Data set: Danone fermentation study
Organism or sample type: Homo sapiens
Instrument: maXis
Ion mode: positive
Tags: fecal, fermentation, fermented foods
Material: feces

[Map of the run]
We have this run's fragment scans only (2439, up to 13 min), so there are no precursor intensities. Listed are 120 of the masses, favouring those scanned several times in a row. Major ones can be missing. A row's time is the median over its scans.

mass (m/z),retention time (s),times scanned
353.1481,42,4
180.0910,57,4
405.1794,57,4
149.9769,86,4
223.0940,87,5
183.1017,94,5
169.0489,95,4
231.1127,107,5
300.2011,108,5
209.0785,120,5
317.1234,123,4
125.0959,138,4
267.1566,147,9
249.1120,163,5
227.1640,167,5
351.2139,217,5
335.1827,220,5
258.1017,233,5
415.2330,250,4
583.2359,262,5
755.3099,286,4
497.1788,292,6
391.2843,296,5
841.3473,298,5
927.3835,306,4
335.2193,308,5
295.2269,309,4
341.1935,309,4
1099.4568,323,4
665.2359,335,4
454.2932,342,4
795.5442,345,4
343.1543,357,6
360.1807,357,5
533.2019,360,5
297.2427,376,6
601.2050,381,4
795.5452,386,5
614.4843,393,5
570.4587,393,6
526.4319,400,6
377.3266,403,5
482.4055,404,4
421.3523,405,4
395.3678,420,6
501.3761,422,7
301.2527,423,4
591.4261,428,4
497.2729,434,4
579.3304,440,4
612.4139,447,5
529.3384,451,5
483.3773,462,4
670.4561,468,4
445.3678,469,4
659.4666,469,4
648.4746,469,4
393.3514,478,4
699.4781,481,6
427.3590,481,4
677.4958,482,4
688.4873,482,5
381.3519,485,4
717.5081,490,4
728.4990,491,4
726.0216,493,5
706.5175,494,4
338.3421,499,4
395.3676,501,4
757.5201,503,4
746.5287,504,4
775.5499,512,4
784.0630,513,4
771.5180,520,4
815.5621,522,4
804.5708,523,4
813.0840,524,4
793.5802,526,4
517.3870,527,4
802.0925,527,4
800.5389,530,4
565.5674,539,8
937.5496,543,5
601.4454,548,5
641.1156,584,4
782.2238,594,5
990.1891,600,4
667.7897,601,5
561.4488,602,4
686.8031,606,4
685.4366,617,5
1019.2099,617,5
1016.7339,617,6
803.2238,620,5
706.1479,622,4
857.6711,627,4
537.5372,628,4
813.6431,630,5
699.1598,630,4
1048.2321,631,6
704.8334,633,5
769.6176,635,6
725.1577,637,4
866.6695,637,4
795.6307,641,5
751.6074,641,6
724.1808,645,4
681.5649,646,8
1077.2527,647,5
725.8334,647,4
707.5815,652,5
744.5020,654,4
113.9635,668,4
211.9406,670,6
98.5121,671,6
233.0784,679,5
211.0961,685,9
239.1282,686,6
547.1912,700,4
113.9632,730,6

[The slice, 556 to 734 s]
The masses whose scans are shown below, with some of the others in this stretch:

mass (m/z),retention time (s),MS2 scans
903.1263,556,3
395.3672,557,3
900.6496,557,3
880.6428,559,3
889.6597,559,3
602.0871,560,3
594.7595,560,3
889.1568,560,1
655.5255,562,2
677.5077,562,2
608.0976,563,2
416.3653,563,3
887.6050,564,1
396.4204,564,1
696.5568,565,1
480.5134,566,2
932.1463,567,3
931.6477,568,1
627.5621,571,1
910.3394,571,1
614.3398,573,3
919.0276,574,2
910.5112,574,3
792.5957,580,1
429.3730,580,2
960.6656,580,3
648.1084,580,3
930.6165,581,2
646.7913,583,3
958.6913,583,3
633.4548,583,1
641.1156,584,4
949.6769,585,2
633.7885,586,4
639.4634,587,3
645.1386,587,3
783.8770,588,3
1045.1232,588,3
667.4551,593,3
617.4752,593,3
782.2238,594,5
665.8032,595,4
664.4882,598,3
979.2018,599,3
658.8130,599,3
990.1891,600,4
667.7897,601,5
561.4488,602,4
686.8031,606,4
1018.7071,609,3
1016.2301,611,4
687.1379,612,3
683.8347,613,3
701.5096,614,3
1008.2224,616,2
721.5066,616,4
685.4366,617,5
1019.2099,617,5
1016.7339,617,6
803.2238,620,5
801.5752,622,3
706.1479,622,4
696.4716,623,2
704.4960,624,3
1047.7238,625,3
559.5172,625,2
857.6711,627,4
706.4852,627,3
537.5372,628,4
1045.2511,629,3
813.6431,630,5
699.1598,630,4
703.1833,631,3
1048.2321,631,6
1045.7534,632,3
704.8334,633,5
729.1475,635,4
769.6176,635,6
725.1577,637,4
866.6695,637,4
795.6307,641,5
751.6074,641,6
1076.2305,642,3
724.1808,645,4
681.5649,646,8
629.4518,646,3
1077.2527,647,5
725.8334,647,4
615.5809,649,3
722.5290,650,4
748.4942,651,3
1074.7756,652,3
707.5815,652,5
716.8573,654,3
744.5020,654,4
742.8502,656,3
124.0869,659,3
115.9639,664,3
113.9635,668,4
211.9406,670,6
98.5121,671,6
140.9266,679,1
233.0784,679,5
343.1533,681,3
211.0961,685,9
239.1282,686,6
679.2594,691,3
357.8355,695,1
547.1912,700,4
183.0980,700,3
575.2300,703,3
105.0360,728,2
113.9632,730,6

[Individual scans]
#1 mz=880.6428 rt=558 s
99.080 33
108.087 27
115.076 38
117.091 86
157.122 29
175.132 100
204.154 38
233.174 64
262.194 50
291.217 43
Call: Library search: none. No confident formula. Low-mass fragments fit 115.076 C6H11O2+.

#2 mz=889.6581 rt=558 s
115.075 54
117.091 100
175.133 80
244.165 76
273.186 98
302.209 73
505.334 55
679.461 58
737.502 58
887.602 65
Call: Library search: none. No confident formula.

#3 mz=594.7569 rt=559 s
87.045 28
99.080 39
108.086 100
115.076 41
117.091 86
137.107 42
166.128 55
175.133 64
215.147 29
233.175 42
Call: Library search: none. No confident formula. Low-mass fragments fit 137.107 C8H13N2+, 117.091 C6H13O2+, 115.076 C6H11O2+, 87.045 C4H7O2+.

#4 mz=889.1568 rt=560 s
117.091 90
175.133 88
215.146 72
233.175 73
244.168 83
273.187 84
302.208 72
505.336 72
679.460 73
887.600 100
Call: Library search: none. No confident formula. Low-mass fragments fit 117.091 C6H13O2+.

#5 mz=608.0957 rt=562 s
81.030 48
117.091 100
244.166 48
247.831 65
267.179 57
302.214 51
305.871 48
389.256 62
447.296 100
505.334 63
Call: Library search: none. No confident formula. Low-mass fragments fit 117.091 C6H13O2+.

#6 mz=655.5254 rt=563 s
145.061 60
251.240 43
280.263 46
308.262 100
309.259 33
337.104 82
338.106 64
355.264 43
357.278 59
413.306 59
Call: C37H71N2O7+; most likely C37H70N2O7 as [M+H]+. No structure assigned.

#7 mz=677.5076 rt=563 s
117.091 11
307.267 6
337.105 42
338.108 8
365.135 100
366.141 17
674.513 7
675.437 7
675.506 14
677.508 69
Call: Appears at about the same time as scan 6, and the two masses fit one molecule, C37H70N2O7, as [M+H]+ there and [M+Na]+ here. So this ion is probably C37H70N2NaO7+.

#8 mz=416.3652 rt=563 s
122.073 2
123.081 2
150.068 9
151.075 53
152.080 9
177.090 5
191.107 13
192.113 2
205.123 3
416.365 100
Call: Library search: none. Ranked ion formulas (unconfirmed): C24H51NO2P+ 0.10.

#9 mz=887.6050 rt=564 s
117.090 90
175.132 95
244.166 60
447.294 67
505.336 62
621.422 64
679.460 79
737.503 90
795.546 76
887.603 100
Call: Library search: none. No confident formula.

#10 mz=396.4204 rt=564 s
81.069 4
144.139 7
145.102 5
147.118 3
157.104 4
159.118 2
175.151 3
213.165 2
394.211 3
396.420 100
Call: Tentative composition C26H54NO+. A better scan would help confirm this.

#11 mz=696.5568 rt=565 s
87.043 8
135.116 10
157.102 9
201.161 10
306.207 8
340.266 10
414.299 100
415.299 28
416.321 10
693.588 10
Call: Tentative composition C44H74NO5+. A better scan would help confirm this.
Assigned peaks: 135.116 = C10H15+ | 306.207 = C18H28NO3+ | 414.299 = C26H40NO3+

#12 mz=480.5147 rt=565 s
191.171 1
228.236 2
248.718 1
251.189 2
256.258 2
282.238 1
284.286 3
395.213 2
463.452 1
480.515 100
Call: Tentative composition C32H66NO+. A better scan would help confirm this.

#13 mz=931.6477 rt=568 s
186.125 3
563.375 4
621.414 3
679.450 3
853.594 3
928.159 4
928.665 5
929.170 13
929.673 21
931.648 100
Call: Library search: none. No confident formula.

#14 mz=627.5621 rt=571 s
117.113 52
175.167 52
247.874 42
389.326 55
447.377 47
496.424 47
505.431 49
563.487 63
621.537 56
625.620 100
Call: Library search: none. No confident formula. Low-mass fragments fit 117.113 C4H13N4+.

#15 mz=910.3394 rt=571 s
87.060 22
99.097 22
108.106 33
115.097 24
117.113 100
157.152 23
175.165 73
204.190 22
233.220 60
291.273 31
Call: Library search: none. No confident formula. Low-mass fragments fit 117.113 C4H13N4+, 115.097 C4H11N4+.

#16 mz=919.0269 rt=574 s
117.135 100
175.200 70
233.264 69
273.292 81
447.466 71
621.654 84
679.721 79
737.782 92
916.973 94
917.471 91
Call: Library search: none. No confident formula.

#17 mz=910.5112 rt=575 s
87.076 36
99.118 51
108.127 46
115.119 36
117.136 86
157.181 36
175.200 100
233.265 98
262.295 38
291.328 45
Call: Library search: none. No confident formula. Low-mass fragments fit 99.118 C7H15+.

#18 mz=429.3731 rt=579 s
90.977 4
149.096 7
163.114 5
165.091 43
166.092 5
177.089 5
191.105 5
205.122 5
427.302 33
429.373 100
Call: Ion formula C29H49O2+; adduct and structure open. A better scan would help confirm this.
Assigned peaks: 149.096 = C10H13O+ | 165.091 = C10H13O2+ | 205.122 = C13H17O2+ | 429.373 = precursor

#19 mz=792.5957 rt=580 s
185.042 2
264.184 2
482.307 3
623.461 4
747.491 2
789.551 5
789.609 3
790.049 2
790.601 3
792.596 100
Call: Tentative composition C44H83NNaO9+. Another ion of the same compound would help confirm this.

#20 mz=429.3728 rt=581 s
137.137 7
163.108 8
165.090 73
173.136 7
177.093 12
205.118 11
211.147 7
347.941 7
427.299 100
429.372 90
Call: Tentative composition C29H49O2+.

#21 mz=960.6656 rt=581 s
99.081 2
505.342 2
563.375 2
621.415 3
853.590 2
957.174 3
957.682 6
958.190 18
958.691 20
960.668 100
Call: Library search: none. No confident formula. Low-mass fragments fit 99.081 C6H11O+.

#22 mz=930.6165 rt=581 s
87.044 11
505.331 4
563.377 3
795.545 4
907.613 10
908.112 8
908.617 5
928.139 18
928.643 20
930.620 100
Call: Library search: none. No confident formula. Low-mass fragments fit 87.044 C4H7O2+.

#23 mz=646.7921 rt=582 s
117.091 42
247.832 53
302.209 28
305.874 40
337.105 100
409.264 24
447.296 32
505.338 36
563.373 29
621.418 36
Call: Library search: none. No confident formula. Low-mass fragments fit 117.091 C6H13O2+.

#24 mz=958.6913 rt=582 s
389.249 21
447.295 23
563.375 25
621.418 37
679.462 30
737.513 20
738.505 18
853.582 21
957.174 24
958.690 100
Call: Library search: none. No confident formula.

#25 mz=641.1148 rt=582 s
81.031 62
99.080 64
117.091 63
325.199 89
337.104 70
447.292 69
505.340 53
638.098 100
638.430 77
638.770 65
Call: Tentative composition C30H25O16+. A better scan would help confirm this. Some main peaks are unassigned, so the spectrum may be mixed.

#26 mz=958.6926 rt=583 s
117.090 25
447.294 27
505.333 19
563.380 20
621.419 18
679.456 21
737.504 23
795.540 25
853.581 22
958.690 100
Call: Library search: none. No confident formula.

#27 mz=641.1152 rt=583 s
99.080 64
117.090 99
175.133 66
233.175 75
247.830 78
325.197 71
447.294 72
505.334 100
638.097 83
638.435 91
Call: Tentative composition C30H25O16+. A better scan would help confirm this. Some main peaks are unassigned, so the spectrum may be mixed.

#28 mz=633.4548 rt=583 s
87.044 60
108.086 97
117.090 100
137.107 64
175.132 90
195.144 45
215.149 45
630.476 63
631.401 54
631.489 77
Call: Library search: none. No confident formula. Low-mass fragments fit 137.107 C8H13N2+, 87.044 C4H7O2+.

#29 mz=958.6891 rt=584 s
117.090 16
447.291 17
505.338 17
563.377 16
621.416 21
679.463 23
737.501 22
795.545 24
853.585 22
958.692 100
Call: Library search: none. No confident formula.

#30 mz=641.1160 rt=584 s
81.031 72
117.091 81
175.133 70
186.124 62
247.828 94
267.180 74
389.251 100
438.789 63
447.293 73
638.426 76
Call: Tentative composition C30H25O16+. A better scan would help confirm this. Some main peaks are unassigned, so the spectrum may be mixed.

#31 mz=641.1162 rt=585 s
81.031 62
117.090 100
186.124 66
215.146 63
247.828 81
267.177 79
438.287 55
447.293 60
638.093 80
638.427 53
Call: Tentative composition C30H25O16+. A better scan would help confirm this. Some main peaks are unassigned, so the spectrum may be mixed.

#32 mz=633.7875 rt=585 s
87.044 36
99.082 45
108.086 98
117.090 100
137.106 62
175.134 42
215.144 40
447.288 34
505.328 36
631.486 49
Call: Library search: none. No confident formula. Low-mass fragments fit 87.044 C4H7O2+.

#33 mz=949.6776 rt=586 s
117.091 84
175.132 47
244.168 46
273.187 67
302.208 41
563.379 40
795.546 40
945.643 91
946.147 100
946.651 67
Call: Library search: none. No confident formula. Low-mass fragments fit 117.091 C6H13O2+.

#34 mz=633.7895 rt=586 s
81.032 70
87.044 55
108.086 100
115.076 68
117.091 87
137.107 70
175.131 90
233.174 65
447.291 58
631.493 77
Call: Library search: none. No confident formula. Low-mass fragments fit 137.107 C8H13N2+, 115.076 C6H11O2+, 87.044 C4H7O2+.

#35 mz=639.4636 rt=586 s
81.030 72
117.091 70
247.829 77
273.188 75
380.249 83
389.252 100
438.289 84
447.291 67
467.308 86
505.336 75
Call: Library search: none. No confident formula. Low-mass fragments fit 117.091 C6H13O2+.

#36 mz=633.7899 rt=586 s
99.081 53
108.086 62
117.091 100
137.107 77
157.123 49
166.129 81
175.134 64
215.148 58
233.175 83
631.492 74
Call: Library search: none. No confident formula. Low-mass fragments fit 137.107 C8H13N2+, 99.081 C6H11O+.

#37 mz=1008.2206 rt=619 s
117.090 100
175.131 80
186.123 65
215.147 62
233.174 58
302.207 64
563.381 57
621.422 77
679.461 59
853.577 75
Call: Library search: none. No confident formula.

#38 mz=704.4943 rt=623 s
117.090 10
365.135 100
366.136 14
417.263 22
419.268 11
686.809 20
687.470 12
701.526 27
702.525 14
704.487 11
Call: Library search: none. No confident formula. Neutral losses: NH3 to 687.470.

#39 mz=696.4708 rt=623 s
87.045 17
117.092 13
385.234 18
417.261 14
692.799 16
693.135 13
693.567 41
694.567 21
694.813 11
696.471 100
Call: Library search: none. No confident formula. Low-mass fragments fit 117.092 C6H13O2+, 87.045 C4H7O2+.

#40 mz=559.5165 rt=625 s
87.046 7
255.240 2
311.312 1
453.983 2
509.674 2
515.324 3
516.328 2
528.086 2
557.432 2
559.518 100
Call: Tentative composition C34H68N2NaO2+. Another ion of the same compound would help confirm this.

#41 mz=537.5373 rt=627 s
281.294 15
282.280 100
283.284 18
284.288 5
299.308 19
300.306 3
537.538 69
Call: [M+H]+ of C34H68N2O2; a weak lead is N-[2-(hexadecanoylamino)ethyl]hexadecanamide, CCCCCCCCCCCCCCCC(=O)NCCNC(=O)CCCCCCCCCCCCCCC or something close to it. A better scan would help confirm this.
Assigned peaks: 281.294 = C18H37N2+ | 282.280 = C18H36NO+ | 537.538 = precursor

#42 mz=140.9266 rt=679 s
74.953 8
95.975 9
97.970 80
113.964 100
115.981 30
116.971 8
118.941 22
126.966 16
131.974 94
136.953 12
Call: Likely inorganic or metal-containing ion.

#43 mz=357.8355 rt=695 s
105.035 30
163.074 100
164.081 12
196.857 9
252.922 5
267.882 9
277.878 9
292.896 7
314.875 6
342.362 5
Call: Likely inorganic or metal-containing ion.

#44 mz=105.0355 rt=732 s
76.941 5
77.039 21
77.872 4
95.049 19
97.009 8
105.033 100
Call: Tentative composition C7H5O+.

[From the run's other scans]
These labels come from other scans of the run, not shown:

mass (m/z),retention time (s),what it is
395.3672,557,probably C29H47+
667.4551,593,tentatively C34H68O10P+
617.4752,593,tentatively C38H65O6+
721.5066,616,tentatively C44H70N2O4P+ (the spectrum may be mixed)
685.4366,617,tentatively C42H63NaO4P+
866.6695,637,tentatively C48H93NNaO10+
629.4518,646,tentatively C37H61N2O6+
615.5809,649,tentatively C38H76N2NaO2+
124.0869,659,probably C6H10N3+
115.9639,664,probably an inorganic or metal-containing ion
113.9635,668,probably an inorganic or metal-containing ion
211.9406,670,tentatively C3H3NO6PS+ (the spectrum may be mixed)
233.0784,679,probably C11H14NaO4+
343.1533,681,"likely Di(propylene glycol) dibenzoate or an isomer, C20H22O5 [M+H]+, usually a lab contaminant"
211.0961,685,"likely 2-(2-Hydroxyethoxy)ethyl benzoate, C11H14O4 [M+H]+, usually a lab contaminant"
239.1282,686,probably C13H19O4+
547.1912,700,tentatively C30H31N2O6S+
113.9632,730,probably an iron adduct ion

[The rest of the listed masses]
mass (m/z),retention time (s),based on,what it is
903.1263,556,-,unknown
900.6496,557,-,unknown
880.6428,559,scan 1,unknown
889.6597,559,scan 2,unknown
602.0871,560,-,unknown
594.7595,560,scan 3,unknown
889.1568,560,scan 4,unknown
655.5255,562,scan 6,probably C37H70N2O7 [M+H]+
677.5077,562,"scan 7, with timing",probably [M+Na]+ of the molecule that gives 655.5255 (C37H70N2O7)
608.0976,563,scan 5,unknown
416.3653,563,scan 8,unknown
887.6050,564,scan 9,unknown
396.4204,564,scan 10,tentatively C26H54NO+
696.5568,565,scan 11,tentatively C44H74NO5+
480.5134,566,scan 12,tentatively C32H66NO+
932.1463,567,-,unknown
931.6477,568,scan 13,unknown
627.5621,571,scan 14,unknown
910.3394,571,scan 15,unknown
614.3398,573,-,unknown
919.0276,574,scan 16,unknown
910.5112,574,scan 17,unknown
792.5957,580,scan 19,tentatively C44H83NNaO9+
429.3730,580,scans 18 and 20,probably C29H49O2+
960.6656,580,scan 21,unknown
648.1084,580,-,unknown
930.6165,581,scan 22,unknown
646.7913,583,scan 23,unknown
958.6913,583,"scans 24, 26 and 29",unknown
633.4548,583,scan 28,unknown
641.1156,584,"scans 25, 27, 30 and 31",tentatively C30H25O16+ (the spectrum may be mixed)
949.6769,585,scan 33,unknown
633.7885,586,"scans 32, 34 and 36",unknown
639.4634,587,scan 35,unknown
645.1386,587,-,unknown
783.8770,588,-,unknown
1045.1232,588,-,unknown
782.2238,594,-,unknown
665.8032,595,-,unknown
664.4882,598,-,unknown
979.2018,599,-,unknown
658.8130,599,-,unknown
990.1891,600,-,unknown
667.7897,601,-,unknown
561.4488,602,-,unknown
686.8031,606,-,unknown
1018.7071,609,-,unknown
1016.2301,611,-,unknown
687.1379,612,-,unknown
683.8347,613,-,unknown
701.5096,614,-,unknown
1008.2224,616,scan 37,unknown
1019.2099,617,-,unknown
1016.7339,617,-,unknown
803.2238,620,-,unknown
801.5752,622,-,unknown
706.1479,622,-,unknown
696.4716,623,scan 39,unknown
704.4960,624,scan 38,unknown
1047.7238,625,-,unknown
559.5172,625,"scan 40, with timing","probably [M+Na]+ of the molecule that gives 537.5372 (tentatively N-[2-(hexadecanoylamino)ethyl]hexadecanamide or an isomer), usually a lab contaminant"
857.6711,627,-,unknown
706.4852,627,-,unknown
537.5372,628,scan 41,"tentatively N-[2-(hexadecanoylamino)ethyl]hexadecanamide or an isomer, C34H68N2O2 [M+H]+, usually a lab contaminant"
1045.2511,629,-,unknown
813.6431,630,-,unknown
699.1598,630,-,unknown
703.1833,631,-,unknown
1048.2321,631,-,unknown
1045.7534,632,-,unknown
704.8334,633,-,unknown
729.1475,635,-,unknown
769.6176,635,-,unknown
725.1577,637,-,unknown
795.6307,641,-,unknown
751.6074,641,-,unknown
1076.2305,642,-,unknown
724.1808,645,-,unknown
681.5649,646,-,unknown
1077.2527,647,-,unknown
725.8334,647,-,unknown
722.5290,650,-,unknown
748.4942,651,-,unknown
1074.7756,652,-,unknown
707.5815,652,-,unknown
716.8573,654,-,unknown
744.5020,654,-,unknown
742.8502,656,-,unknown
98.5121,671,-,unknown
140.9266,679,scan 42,probably an inorganic or metal-containing ion
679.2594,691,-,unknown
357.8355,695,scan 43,probably an inorganic or metal-containing ion
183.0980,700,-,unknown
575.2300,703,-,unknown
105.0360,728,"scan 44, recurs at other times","tentatively C7H5O+ (perhaps background, or a peak's tail)"

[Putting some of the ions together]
- At 562 s, 2 masses probably come from one molecule, C37H70N2O7: 655.5255 [M+H]+ and 677.5077 [M+Na]+.
- At 628 s, 2 masses probably come from one molecule, tentatively N-[2-(hexadecanoylamino)ethyl]hexadecanamide or an isomer (C34H68N2O2), usually a lab contaminant: 537.5372 [M+H]+ and 559.5172 [M+Na]+.